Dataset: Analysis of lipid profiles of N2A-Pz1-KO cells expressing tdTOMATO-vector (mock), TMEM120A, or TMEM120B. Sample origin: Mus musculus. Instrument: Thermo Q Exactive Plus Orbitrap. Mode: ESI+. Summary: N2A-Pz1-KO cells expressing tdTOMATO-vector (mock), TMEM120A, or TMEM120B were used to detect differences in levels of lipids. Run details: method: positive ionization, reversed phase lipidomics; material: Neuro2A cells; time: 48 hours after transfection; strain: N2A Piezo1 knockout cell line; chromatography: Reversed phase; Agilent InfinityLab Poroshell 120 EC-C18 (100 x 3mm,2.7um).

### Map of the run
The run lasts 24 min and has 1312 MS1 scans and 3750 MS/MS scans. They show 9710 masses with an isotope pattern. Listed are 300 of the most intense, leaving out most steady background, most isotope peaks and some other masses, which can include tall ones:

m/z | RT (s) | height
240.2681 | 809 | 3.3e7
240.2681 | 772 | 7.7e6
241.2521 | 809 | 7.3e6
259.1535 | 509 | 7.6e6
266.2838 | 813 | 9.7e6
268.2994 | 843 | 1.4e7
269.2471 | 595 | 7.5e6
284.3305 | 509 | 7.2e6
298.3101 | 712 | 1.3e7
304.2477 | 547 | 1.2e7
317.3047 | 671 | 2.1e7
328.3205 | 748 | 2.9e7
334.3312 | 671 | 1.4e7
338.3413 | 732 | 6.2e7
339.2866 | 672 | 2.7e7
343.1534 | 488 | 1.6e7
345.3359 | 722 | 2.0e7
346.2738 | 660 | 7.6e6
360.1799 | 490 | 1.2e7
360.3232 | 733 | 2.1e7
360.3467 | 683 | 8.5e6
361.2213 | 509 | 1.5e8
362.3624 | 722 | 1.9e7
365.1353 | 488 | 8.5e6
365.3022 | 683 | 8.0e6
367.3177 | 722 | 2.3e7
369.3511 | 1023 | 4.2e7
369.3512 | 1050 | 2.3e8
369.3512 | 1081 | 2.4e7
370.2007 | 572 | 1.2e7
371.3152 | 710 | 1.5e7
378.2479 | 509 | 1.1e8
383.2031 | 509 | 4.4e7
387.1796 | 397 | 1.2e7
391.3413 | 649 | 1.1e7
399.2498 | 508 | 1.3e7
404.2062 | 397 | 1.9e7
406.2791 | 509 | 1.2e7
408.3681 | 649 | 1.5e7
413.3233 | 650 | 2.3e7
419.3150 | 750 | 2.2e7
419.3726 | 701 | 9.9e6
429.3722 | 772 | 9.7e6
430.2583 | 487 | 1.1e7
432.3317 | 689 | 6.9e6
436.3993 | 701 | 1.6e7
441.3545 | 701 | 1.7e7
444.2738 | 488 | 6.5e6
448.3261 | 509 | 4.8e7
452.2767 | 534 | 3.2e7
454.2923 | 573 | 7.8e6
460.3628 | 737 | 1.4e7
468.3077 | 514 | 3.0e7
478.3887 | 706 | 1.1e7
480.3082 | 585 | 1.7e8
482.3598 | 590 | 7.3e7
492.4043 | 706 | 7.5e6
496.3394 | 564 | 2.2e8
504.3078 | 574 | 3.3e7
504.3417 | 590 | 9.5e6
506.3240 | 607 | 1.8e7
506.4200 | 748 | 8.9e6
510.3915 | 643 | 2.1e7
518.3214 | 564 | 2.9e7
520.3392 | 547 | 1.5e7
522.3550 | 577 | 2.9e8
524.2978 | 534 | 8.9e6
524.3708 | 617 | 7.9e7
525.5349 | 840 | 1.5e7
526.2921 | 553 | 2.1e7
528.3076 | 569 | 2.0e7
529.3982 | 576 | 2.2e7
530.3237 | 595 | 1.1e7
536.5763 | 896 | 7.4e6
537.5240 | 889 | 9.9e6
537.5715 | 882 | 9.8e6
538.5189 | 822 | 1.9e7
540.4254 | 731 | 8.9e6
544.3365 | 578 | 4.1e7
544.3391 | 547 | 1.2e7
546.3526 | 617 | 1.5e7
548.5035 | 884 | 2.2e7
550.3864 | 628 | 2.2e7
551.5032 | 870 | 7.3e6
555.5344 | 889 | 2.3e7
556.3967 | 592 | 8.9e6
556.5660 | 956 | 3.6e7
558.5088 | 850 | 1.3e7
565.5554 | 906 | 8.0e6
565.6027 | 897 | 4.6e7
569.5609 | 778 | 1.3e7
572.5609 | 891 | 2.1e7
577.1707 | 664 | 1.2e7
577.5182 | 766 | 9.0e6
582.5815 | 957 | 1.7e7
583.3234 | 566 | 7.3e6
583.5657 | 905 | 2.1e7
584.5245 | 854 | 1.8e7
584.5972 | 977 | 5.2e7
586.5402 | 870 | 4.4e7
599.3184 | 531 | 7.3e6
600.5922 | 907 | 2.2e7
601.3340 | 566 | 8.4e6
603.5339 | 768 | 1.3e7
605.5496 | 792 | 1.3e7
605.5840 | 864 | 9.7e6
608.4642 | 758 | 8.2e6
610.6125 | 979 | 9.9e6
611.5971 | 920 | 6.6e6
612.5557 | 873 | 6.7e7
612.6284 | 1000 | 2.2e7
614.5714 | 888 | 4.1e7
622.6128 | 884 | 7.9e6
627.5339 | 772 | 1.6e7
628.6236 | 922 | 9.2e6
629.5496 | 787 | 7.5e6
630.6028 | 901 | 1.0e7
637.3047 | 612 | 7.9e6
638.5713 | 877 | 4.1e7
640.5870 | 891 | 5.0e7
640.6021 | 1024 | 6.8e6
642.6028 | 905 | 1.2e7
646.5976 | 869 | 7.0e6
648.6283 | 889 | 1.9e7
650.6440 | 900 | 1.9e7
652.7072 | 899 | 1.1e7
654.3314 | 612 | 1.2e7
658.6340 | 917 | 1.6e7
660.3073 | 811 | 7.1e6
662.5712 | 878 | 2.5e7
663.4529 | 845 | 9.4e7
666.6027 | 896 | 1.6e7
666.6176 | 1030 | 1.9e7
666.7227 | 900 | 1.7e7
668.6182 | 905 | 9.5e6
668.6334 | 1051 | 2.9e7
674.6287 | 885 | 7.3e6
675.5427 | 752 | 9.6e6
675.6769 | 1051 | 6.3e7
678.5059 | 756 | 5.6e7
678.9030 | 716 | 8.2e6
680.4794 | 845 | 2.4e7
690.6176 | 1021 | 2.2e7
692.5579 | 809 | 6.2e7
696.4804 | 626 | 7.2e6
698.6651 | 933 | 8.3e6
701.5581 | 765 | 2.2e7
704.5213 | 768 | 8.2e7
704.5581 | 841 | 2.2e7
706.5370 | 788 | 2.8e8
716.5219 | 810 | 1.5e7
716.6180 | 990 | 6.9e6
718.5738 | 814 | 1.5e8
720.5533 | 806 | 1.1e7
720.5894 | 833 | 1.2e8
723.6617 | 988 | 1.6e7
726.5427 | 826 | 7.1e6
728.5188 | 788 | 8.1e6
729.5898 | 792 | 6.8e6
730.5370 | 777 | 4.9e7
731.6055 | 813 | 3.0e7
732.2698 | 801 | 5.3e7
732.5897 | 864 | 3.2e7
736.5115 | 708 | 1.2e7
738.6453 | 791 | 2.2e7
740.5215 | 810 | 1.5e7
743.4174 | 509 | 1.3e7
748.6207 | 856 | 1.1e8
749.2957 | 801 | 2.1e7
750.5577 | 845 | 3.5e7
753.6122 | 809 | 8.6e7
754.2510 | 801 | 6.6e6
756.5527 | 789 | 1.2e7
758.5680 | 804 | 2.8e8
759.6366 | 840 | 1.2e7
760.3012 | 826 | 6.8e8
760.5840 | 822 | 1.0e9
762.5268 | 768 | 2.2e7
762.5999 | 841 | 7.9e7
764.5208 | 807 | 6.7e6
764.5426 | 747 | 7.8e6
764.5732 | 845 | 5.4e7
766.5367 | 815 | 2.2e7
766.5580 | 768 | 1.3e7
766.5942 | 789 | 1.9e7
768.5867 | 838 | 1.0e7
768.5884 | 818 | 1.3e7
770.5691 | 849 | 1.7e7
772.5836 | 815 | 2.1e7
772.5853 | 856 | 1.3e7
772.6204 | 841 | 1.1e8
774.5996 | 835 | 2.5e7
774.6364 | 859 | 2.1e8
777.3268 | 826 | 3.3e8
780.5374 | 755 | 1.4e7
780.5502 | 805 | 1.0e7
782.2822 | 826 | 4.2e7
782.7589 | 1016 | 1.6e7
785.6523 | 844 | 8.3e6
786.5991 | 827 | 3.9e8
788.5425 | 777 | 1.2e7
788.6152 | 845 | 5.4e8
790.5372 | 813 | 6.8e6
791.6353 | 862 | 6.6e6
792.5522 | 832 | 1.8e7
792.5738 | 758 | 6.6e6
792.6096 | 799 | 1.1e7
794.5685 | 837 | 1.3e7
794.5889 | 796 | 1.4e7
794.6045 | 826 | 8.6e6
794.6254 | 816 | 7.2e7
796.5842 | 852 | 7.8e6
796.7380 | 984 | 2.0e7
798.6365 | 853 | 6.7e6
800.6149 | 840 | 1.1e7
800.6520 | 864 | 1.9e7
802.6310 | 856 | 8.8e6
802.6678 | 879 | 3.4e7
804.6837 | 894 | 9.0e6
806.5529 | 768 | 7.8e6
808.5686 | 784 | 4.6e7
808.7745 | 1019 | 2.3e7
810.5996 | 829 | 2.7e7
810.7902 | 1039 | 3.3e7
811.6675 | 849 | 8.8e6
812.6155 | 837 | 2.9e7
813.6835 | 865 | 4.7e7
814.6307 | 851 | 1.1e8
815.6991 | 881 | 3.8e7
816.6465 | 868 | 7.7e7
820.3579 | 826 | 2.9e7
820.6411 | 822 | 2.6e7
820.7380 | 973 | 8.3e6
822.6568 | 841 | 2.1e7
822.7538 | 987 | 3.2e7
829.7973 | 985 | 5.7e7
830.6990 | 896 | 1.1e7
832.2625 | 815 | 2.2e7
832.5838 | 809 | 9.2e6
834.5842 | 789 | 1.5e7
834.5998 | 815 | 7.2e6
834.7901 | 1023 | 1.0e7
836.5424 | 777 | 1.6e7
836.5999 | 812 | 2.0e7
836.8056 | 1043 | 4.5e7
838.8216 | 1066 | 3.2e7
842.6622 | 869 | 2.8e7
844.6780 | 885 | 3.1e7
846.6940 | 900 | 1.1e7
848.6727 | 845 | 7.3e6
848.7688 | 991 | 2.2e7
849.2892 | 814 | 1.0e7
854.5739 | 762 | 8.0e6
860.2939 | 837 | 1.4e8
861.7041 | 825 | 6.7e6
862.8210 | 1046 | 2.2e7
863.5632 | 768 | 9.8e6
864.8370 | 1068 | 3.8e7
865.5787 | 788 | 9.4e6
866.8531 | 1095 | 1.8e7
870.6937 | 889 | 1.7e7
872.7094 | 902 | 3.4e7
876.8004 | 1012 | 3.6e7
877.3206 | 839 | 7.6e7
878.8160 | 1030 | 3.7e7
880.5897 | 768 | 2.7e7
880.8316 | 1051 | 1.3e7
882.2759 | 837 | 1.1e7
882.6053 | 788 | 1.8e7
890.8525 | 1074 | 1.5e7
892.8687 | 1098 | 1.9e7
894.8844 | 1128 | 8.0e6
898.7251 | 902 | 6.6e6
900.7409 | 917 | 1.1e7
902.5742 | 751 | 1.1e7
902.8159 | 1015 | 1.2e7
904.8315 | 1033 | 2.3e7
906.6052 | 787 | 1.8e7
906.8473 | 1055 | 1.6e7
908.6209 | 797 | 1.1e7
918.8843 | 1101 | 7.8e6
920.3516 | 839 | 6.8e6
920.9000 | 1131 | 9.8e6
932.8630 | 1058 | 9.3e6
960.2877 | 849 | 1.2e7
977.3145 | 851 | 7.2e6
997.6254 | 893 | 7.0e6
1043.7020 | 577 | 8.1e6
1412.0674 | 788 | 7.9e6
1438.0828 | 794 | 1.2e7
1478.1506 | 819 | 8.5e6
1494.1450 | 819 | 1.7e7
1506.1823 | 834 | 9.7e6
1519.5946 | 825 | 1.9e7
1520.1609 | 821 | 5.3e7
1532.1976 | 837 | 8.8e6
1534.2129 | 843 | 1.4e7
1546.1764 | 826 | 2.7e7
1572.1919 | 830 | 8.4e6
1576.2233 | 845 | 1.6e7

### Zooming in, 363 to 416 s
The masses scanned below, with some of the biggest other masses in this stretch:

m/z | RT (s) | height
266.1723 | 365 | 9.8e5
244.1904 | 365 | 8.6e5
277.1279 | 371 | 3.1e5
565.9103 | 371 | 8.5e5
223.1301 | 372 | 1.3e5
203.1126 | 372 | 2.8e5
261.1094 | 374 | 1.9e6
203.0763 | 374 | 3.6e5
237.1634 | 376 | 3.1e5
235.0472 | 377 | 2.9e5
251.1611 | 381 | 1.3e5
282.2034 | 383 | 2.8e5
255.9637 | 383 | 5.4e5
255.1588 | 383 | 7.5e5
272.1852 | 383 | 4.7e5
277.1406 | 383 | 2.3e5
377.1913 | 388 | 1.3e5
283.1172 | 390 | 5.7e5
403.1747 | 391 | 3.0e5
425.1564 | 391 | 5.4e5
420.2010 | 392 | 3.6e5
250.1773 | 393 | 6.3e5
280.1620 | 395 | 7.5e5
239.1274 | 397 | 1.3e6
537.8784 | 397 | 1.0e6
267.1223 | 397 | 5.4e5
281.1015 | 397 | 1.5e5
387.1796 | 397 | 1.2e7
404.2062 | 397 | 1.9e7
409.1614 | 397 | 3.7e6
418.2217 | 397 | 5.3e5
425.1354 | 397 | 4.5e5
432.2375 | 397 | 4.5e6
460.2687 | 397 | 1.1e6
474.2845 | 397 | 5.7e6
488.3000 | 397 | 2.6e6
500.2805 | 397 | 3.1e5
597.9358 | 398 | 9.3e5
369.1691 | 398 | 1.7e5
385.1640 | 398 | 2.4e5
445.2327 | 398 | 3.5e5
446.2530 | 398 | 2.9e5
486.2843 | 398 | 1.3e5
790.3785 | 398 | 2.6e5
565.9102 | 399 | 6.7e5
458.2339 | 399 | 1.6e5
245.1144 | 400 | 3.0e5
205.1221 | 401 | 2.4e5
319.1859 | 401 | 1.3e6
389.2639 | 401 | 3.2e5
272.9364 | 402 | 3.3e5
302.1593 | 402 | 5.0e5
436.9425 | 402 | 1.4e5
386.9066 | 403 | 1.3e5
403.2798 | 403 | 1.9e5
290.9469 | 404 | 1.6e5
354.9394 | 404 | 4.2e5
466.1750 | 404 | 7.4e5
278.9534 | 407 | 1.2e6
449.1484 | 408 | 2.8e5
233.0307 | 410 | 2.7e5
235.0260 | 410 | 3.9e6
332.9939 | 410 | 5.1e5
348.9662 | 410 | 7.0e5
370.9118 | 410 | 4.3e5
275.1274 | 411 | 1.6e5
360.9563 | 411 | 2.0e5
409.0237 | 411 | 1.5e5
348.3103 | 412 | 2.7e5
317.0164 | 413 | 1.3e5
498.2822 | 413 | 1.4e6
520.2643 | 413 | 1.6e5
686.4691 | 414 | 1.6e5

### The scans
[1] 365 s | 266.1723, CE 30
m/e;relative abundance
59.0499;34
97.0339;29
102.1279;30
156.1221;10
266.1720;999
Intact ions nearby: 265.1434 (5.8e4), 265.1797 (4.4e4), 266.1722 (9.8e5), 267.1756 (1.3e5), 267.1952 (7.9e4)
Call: C13H25NNaO3+; most likely C13H25NO3 as [M+Na]+. No structure assigned. Class: Fatty Acyls. This ion alone may not settle the call.

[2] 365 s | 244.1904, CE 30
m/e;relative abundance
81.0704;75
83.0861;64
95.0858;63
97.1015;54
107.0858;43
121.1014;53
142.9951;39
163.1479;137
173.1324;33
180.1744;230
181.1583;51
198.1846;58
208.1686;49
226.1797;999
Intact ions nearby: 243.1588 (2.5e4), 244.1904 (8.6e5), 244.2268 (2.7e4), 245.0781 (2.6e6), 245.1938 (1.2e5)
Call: C13H26NO3+; most likely C13H25NO3 as [M+H]+. No structure assigned.
Ranked candidates for C13H25NO3 [M+H]+:
- 13-amino-13-oxotridecanoic acid, NC(=O)CCCCCCCCCCCC(=O)O (in silico), p=0.21
- not listed, p=0.79

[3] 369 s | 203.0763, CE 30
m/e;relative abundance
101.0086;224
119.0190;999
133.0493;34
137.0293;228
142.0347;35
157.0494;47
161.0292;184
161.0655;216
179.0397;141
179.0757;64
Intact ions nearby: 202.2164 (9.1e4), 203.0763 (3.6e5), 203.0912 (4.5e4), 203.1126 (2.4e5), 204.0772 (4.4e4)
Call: Probably not a sample metabolite as such: magnesium adduct ion, MgC7H15O5+. The spectrum may be mixed.

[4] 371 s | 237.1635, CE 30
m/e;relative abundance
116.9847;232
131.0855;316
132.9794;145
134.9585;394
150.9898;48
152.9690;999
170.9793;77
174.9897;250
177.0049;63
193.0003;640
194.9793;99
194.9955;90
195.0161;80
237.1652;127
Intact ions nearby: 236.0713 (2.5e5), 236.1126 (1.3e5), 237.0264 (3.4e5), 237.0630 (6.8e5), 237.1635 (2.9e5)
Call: Tentative composition C18H21+. This spectrum alone may not be enough to confirm it. Some main peaks are unassigned, so the spectrum may be mixed. The spectrum may be mixed.

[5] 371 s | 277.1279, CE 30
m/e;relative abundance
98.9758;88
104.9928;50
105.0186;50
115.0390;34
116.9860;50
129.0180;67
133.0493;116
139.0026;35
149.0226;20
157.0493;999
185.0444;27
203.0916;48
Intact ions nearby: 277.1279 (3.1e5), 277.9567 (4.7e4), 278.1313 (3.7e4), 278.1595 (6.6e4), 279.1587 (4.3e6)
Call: Triethyl citrate, CCOC(=O)CC(O)(CC(=O)OCC)C(=O)OCC; C12H20O7, [M+H]+. No standard was run. Class: Carboxylic acids and derivatives.
Ranked candidates for C12H20O7 [M+H]+:
- Triethyl citrate, CCOC(=O)CC(O)(CC(=O)OCC)C(=O)OCC, p=0.92
- not listed, p=0.08

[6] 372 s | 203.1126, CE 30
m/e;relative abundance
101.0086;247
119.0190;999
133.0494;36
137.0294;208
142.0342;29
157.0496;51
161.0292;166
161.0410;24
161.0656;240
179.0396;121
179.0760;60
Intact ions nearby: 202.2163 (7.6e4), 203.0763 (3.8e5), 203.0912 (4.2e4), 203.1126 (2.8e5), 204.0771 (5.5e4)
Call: Probably not a sample metabolite as such: magnesium adduct ion, MgC8H19O4+. The spectrum may be mixed.

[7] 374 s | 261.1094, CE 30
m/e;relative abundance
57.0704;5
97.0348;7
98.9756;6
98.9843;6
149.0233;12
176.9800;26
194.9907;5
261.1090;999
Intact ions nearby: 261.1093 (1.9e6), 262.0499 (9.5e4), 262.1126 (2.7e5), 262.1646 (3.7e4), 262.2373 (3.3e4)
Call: The ion is C13H18NaO4+. This ion alone may not settle the call.

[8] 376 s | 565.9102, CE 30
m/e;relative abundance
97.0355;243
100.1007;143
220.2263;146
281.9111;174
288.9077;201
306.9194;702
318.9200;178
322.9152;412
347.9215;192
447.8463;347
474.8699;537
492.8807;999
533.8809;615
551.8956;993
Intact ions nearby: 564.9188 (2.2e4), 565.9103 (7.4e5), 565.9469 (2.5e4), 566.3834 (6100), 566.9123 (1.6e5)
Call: Reads as inorganic or metal-containing ion.

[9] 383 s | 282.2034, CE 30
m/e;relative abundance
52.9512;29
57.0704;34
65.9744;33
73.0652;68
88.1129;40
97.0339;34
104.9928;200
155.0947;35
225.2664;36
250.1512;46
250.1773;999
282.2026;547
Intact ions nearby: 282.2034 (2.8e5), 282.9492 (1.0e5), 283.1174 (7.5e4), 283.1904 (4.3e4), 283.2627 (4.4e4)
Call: Losses from the precursor: CH4O to 250.1773. Low-mass fragments fit 73.0652 C4H9O+.

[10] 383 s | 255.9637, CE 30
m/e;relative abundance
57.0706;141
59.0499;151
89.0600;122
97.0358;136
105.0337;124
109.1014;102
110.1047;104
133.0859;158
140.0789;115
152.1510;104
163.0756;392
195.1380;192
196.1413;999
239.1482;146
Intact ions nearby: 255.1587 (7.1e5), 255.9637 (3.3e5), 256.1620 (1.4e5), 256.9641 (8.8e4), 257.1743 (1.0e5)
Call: No confident match or formula. The spectrum may be mixed.

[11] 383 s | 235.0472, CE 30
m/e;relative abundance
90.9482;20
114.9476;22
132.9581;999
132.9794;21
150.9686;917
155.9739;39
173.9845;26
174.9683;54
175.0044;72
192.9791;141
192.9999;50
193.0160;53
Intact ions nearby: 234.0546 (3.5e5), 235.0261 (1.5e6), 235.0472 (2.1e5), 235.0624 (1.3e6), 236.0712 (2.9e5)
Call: Reads as inorganic or metal-containing ion. The spectrum may be mixed.

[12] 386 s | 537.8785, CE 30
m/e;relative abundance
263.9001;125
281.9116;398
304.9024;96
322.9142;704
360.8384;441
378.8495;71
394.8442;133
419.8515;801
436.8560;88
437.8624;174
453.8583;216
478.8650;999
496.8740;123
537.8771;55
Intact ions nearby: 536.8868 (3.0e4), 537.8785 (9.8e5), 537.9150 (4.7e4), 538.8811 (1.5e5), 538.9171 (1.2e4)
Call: Reads as inorganic or metal-containing ion.

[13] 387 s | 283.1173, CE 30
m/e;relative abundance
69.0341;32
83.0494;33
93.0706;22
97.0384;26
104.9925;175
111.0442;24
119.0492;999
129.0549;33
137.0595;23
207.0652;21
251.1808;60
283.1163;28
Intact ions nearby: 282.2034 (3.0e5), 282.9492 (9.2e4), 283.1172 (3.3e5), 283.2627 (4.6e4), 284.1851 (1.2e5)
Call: Tentative formulas, best first: C14H19O6+ 0.81. The first would be C14H18O6 as [M+H]+.

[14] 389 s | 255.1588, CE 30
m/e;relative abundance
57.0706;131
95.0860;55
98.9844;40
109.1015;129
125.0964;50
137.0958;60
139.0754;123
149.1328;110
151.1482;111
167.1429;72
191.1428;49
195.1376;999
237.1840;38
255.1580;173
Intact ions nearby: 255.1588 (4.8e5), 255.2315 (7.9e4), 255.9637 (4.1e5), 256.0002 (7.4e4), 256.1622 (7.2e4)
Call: C14H23O4+; most likely C14H22O4 as [M+H]+. No structure assigned.

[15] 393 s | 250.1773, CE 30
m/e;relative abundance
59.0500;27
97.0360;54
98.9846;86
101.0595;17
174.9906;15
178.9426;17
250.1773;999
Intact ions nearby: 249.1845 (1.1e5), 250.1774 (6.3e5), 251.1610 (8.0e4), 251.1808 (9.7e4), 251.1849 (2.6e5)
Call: The ion is C13H25NNaO2+. This ion alone may not settle the call.

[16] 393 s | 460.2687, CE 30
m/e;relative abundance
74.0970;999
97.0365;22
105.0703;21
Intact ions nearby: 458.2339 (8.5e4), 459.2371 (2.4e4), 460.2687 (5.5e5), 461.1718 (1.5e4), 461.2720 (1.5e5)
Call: Tentative formulas, best first: C26H38NO6+ 0.85. Low-mass fragments fit 74.0970 C4H12N+.

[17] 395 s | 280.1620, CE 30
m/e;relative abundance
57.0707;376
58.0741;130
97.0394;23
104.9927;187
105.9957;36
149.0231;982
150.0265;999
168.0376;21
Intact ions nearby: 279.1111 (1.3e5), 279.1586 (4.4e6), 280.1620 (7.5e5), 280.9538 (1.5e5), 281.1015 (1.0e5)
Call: The ion is C16H23O4+. Class: Benzene and substituted derivatives. The selected precursor is its M+1 isotope peak.

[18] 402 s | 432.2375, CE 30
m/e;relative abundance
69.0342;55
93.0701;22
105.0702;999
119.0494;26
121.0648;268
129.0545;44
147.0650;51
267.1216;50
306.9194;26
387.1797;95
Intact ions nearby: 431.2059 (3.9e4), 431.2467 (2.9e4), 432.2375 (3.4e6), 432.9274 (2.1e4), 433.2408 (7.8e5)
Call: Tentative composition C24H34NO6+.

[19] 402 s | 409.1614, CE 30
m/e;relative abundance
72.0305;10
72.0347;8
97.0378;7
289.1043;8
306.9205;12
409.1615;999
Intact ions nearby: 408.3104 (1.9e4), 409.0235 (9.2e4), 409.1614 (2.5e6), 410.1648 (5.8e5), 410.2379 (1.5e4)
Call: The ion is C22H26NaO6+. This ion alone may not settle the call.

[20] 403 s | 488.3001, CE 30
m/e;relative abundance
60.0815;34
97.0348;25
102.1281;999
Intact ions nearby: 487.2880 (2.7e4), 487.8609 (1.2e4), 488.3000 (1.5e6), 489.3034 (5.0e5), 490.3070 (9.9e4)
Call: Tentative formulas, best first: C28H42NO6+ 0.73. Low-mass fragments fit 102.1281 C6H16N+.

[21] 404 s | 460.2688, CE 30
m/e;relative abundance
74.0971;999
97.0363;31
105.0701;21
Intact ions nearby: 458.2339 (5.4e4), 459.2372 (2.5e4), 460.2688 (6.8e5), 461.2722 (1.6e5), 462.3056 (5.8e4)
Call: Tentative formulas, best first: C26H38NO6+ 0.78. Low-mass fragments fit 74.0971 C4H12N+.

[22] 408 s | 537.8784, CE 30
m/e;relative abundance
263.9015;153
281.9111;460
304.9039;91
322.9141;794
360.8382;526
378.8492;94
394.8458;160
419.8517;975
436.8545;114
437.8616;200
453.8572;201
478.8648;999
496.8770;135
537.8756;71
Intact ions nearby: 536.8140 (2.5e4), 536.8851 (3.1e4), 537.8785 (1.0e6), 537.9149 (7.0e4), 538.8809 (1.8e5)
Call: Reads as inorganic or metal-containing ion.

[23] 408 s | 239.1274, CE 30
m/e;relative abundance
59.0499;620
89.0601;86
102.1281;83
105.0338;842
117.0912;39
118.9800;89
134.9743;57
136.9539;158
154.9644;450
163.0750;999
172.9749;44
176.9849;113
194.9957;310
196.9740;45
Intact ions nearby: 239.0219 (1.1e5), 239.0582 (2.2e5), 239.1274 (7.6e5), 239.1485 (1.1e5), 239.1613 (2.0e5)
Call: The ion is C13H19O4+. This scan alone may not settle the call. The spectrum may be mixed.
Ranked candidates for C13H18O4 [M+H]+:
- 1-(2-hydroxypropoxy)propan-2-yl benzoate, CC(O)COCC(C)OC(=O)c1ccccc1, p=0.12
- 1-(1-hydroxypropan-2-yloxy)propan-2-yl benzoate, CC(CO)OCC(C)OC(=O)c1ccccc1, p=0.10
- not listed, p=0.78

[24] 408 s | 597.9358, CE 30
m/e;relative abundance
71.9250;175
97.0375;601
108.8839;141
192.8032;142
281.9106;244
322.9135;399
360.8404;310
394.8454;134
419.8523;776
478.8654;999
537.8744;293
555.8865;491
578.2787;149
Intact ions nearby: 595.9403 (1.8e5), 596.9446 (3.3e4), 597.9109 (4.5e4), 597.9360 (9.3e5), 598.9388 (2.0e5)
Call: Reads as inorganic or metal-containing ion.

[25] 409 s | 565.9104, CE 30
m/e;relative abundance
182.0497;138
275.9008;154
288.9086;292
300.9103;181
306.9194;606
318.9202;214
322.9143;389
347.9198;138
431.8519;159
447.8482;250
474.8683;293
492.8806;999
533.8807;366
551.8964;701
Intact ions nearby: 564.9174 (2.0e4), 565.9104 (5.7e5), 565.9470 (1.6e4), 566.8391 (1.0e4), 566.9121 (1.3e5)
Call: Reads as inorganic or metal-containing ion.

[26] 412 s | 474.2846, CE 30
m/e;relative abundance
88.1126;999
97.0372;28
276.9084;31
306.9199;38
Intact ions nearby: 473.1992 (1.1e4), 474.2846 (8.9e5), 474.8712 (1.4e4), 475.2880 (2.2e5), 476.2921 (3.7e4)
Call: Tentative formulas, best first: C27H40NO6+ 0.74. Low-mass fragments fit 88.1126 C5H14N+.

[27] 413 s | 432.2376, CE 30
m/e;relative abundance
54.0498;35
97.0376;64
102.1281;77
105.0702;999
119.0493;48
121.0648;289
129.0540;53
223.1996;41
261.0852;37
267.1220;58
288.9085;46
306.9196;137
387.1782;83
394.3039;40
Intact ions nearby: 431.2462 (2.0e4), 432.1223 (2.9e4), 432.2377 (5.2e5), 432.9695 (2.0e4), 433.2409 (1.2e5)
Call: Tentative composition C24H34NO6+. This scan alone may not settle the call.

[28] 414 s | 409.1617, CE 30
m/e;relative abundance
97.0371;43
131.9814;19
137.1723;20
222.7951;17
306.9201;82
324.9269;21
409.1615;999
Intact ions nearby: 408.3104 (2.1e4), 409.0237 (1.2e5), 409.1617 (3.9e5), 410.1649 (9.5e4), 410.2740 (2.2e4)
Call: The ion is C22H26NaO6+. This ion alone may not settle the call.

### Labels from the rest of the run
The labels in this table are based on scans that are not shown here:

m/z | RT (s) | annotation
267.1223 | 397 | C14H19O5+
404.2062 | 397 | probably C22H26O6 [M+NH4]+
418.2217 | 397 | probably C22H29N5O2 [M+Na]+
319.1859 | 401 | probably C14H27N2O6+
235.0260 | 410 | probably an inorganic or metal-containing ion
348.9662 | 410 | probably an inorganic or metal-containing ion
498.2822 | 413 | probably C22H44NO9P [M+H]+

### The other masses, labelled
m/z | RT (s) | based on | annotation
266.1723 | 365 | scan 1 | probably C13H25NO3 [M+Na]+
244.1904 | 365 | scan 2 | probably C13H25NO3 [M+H]+
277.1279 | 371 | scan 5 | Triethyl citrate, C12H20O7 [M+H]+, usually a lab contaminant
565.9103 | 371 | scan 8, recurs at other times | probably an inorganic or metal-containing ion (perhaps background, or a peak's tail)
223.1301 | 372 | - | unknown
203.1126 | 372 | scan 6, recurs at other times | probably a magnesium adduct ion (perhaps background, or a peak's tail)
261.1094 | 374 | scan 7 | probably C13H18NaO4+
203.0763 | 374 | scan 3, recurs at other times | probably a magnesium adduct ion (perhaps background, or a peak's tail)
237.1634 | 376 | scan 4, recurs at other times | tentatively C18H21+ (the spectrum may be mixed) (perhaps background, or a peak's tail)
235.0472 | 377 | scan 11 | probably an inorganic or metal-containing ion
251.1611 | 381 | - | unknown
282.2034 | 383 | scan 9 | unknown
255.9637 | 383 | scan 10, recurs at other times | unknown (perhaps background, or a peak's tail)
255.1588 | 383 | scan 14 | probably C14H22O4 [M+H]+
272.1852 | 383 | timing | probably [M+NH4]+ of the molecule that gives 255.1588 (C14H22O4)
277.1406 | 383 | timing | probably [M+Na]+ of the molecule that gives 255.1588 (C14H22O4)
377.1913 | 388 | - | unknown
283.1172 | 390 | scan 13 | unknown
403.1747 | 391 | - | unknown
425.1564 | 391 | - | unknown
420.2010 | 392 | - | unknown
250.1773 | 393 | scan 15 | probably C13H25NNaO2+
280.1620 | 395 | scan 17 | perhaps an isotope peak of C16H23O4+
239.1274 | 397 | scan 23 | probably C13H19O4+ (the spectrum may be mixed)
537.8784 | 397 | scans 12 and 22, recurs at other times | probably an inorganic or metal-containing ion (perhaps background, or a peak's tail)
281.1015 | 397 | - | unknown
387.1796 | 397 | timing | probably [M+H]+ of the molecule that gives 404.2062 (C22H26O6)
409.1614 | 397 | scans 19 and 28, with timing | probably [M+Na]+ of the molecule that gives 404.2062 (C22H26O6)
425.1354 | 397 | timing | probably [M+K]+ of the molecule that gives 404.2062 (C22H26O6)
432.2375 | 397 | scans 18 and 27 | tentatively C24H34NO6+
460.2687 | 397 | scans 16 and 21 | unknown
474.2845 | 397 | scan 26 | unknown
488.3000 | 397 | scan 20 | unknown
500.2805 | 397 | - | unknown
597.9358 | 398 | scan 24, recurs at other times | probably an inorganic or metal-containing ion (perhaps background, or a peak's tail)
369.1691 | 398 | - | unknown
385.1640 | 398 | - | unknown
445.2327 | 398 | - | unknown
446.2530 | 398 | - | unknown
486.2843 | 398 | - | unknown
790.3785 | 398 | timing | probably [2M+NH4]+ of the molecule that gives 404.2062 (C22H26O6)
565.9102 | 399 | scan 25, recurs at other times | probably an inorganic or metal-containing ion (perhaps background, or a peak's tail)
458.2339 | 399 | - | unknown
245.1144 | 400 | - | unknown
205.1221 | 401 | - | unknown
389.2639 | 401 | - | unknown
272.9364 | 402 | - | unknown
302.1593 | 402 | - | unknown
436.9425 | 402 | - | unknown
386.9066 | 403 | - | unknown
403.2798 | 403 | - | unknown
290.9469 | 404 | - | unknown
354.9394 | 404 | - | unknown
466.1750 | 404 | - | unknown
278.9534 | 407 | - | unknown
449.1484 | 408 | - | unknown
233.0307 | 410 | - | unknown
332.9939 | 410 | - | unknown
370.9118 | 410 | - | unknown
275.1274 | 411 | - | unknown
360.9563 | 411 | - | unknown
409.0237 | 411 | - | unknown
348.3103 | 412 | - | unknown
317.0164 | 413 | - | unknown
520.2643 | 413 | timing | probably [M+Na]+ of the molecule that gives 498.2822 (C22H44NO9P)
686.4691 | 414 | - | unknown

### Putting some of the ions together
- At 383 s, 3 masses probably come from one molecule, C14H22O4: 255.1588 [M+H]+, 277.1406 [M+Na]+ and 272.1852 [M+NH4]+.
- At 397 s, 5 masses probably come from one molecule, C22H26O6: 404.2062 [M+NH4]+, 387.1796 [M+H]+, 409.1614 [M+Na]+, 425.1354 [M+K]+ and 790.3785 [2M+NH4]+.
- At 413 s, 2 masses probably come from one molecule, C22H44NO9P: 498.2822 [M+H]+ and 520.2643 [M+Na]+.